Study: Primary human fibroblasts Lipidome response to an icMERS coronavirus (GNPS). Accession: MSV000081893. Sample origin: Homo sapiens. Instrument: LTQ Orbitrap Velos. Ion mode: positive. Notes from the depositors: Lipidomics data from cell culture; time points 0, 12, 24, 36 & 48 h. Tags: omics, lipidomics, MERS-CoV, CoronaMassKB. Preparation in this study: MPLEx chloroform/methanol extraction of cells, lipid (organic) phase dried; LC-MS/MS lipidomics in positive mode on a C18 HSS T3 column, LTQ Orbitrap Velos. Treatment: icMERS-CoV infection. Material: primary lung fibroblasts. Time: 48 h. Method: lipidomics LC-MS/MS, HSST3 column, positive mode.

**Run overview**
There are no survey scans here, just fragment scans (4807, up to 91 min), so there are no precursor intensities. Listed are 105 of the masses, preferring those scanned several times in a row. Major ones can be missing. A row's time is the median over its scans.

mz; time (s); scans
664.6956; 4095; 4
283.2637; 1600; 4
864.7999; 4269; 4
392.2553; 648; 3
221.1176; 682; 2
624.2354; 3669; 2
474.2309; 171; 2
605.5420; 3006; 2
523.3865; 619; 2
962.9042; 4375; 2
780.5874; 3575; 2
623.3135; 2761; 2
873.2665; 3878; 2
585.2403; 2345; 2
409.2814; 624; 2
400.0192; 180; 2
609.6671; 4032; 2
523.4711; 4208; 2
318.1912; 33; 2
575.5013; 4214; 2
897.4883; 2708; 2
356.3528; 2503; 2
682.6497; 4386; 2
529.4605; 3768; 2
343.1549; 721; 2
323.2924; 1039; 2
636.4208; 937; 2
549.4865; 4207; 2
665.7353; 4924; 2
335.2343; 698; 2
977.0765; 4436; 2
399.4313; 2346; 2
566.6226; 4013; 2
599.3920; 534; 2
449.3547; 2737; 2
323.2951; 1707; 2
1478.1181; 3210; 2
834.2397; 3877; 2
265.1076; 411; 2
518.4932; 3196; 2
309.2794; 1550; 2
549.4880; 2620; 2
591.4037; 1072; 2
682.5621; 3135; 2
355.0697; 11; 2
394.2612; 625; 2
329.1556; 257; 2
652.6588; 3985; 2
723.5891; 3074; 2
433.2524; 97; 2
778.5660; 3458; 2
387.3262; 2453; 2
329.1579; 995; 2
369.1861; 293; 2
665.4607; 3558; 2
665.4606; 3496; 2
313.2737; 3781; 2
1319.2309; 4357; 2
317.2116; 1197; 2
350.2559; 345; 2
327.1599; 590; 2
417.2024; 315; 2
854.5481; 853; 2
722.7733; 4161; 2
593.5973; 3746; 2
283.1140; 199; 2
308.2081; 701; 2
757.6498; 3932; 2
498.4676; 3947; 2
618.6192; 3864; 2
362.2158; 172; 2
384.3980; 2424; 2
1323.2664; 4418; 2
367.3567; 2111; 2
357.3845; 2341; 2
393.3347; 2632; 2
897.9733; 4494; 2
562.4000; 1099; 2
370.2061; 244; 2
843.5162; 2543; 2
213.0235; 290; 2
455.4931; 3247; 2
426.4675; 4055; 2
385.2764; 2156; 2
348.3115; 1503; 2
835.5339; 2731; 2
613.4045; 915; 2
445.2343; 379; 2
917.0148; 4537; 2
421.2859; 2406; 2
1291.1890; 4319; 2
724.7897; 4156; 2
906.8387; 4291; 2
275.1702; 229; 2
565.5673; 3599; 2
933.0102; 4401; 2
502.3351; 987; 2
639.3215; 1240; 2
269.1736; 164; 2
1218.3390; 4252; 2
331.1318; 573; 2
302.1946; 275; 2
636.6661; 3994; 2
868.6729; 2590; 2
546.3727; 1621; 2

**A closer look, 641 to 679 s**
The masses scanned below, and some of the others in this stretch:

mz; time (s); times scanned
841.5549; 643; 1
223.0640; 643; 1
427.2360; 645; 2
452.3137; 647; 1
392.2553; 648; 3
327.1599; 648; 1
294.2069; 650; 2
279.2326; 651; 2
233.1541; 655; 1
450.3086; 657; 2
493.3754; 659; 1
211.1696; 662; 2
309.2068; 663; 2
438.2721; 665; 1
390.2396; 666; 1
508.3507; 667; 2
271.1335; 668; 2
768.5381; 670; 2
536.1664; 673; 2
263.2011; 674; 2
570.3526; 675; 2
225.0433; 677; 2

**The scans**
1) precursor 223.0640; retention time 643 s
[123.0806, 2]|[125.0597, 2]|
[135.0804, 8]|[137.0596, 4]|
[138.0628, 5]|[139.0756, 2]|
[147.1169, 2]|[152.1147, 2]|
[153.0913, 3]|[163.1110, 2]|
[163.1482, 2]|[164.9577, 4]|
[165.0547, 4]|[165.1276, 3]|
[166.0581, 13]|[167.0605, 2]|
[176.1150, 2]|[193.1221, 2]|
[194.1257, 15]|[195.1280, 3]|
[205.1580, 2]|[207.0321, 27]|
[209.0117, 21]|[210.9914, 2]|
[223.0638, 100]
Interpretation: Reads as siloxane background ion. A better scan would help confirm this. Estimated probability 0.93.

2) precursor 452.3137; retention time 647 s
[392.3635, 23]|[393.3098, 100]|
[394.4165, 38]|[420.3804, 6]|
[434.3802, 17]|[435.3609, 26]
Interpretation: Tentative composition C22H47NO6P+.

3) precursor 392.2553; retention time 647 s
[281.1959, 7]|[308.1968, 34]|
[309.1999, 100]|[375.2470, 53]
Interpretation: Ion formula C21H34N3O4+; adduct and structure open. A better scan would help confirm this. Some main peaks are unassigned, so the spectrum may be mixed.

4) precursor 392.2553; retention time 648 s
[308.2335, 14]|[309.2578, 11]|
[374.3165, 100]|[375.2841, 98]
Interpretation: Ion formula C21H34N3O4+; adduct and structure open. A better scan would help confirm this. Some main peaks are unassigned, so the spectrum may be mixed.

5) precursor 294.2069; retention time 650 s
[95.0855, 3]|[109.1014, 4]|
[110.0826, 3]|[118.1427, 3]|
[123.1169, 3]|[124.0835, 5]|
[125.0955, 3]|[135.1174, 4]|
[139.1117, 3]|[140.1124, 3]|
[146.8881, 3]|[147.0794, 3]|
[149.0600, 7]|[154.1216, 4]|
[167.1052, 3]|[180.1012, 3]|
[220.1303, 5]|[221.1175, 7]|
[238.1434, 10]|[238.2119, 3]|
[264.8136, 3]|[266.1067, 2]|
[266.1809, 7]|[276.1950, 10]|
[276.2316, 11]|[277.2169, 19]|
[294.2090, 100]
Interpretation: Mass differences fit H2O to 276.1950, C4H8 to 238.1434. Ion C17H28NO3+, likely [M+H]+ of C17H27NO3; structure open.

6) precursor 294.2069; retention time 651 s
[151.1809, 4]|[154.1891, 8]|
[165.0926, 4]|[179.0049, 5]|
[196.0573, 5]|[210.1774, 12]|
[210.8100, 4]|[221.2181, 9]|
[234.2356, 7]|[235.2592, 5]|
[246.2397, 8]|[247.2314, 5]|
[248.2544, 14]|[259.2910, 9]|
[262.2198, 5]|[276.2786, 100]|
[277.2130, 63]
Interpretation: Tentative composition C17H28NO3+. A better scan would help confirm this. Some main peaks are unassigned, so the spectrum may be mixed.

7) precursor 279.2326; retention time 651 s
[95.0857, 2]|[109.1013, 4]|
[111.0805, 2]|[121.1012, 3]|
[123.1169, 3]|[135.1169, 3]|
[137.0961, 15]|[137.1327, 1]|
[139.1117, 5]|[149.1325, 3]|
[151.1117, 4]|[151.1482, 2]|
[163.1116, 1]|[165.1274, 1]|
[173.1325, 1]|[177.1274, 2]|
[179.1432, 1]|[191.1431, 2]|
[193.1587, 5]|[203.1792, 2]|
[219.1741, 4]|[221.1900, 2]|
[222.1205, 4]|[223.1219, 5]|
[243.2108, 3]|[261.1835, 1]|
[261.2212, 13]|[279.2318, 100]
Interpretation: Ion formula C18H31O2+; adduct and structure open. Estimated probability 1.00.

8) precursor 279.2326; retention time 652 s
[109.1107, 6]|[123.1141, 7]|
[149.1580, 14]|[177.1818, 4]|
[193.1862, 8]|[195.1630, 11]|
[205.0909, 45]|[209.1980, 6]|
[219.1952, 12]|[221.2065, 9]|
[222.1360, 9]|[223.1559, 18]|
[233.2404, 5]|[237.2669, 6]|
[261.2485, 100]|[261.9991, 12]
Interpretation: Ion formula C18H31O2+; adduct and structure open. A better scan would help confirm this. Some main peaks are unassigned, so the spectrum may be mixed.

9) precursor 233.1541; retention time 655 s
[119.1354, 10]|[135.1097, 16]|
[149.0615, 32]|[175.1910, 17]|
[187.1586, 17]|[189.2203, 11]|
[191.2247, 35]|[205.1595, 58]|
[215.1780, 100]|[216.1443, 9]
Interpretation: Mass differences fit CO to 205.1595. Tentative composition C15H21O2+. Some main peaks are unassigned, so the spectrum may be mixed.

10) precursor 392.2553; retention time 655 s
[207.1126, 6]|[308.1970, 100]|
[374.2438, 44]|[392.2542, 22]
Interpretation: Ion formula C21H34N3O4+; adduct and structure open. Estimated probability 1.00. Likely class: Benzene and substituted derivatives.

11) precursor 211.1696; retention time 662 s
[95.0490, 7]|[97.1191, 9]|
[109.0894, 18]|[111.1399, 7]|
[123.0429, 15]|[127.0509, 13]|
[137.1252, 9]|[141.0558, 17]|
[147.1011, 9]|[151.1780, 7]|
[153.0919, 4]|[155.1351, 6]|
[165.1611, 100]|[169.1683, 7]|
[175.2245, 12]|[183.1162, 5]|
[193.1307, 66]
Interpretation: Ion formula C13H23O2+; adduct and structure open. A better scan would help confirm this. Some main peaks are unassigned, so the spectrum may be mixed.

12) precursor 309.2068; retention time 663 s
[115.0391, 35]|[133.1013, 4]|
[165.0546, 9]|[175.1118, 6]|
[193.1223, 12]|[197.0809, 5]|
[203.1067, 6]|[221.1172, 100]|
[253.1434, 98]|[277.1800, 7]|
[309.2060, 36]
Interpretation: Ion formula C18H29O4+; adduct and structure open. Estimated probability 0.99.

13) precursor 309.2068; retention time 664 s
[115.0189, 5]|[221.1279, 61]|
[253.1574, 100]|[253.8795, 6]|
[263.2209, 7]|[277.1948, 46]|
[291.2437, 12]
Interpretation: Ion formula C18H29O4+; adduct and structure open. A better scan would help confirm this. Some main peaks are unassigned, so the spectrum may be mixed.

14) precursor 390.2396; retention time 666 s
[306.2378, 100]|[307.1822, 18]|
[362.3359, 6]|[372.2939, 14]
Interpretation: Tentative composition C21H32N3O4+. A better scan would help confirm this. Some main peaks are unassigned, so the spectrum may be mixed.

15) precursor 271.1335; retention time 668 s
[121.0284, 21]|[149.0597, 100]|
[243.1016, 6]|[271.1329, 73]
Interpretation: Ion C17H19O3+, likely [M+H]+ of C17H18O3; structure open. Estimated probability 0.99. Likely class: Benzene and substituted derivatives.
Chance of each structure for C17H18O3 [M+H]+:
0.59 bis(4-ethoxyphenyl)methanone, CCOc1ccc(C(=O)c2ccc(OCC)cc2)cc1
0.03 bis(3-ethyl-4-hydroxyphenyl)methanone, CCc1cc(C(=O)c2ccc(O)c(CC)c2)ccc1O
0.38 none of these

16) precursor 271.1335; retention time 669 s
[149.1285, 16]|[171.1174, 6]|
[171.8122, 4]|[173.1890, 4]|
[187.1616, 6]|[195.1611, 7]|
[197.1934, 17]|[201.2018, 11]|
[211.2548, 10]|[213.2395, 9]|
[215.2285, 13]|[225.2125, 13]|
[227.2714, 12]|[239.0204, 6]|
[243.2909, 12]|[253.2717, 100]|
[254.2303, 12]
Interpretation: Ion formula C17H19O3+; adduct and structure open. A better scan would help confirm this. Some main peaks are unassigned, so the spectrum may be mixed.

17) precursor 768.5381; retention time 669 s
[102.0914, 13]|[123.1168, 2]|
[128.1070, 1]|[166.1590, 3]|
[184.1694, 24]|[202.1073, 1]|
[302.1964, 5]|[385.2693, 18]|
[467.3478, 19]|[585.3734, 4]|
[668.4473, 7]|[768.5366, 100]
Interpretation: Low-mass fragments fit 166.1590 C11H20N+, 123.1168 C9H15+. No formula scored well. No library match.

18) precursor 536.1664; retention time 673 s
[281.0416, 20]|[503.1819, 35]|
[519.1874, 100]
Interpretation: Reads as siloxane background ion. A better scan would help confirm this. Estimated probability 0.93.

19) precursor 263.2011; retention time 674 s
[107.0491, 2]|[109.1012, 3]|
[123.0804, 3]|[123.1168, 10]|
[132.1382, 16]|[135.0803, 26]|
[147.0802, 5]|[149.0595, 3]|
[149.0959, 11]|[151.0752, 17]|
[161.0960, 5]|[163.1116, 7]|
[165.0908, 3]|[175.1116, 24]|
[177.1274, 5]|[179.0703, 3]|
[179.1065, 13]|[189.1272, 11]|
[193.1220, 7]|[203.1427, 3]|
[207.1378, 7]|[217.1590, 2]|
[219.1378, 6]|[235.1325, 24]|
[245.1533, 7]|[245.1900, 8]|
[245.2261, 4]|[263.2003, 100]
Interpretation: Mass differences fit H2O to 245.1900, C4H8 to 207.1378. Tentative composition C17H27O2+. Estimated probability 0.89.

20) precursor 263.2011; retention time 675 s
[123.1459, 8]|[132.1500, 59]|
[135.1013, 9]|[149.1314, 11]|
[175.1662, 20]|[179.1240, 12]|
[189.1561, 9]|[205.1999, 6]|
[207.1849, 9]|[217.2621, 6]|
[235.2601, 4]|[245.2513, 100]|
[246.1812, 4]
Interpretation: Tentative composition C17H27O2+. A better scan would help confirm this. Some main peaks are unassigned, so the spectrum may be mixed.

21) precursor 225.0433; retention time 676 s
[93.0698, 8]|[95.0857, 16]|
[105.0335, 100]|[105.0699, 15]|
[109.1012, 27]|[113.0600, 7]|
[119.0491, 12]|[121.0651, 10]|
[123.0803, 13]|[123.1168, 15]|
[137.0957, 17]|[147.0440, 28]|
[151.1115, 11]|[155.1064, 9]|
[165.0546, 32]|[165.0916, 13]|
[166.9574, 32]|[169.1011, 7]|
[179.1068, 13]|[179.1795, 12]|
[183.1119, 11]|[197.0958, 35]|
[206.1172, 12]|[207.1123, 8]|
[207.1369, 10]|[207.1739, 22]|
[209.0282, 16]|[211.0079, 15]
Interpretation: Low-mass fragments fit 105.0699 C8H9+, 93.0698 C7H9+. No formula scored well. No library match.

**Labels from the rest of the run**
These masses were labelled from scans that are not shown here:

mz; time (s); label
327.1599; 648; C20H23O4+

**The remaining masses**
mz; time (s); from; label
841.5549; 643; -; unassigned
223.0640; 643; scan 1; probably a siloxane background ion
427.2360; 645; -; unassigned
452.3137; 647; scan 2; tentatively C22H47NO6P+
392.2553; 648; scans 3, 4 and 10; probably C21H34N3O4+ (the spectrum may be mixed)
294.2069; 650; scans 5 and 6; probably C17H27NO3 [M+H]+
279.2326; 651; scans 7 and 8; C18H31O2+
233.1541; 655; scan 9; tentatively C15H21O2+ (the spectrum may be mixed)
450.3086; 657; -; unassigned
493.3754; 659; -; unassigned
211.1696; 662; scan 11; probably C13H23O2+ (the spectrum may be mixed)
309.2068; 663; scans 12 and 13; C18H29O4+
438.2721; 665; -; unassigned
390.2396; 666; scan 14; tentatively C21H32N3O4+ (the spectrum may be mixed)
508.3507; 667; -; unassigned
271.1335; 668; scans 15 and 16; probably C17H18O3 [M+H]+
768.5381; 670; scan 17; unassigned
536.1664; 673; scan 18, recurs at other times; probably a siloxane background ion (perhaps background, or a peak's tail)
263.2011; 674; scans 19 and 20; tentatively C17H27O2+
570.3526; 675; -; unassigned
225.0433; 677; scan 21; unassigned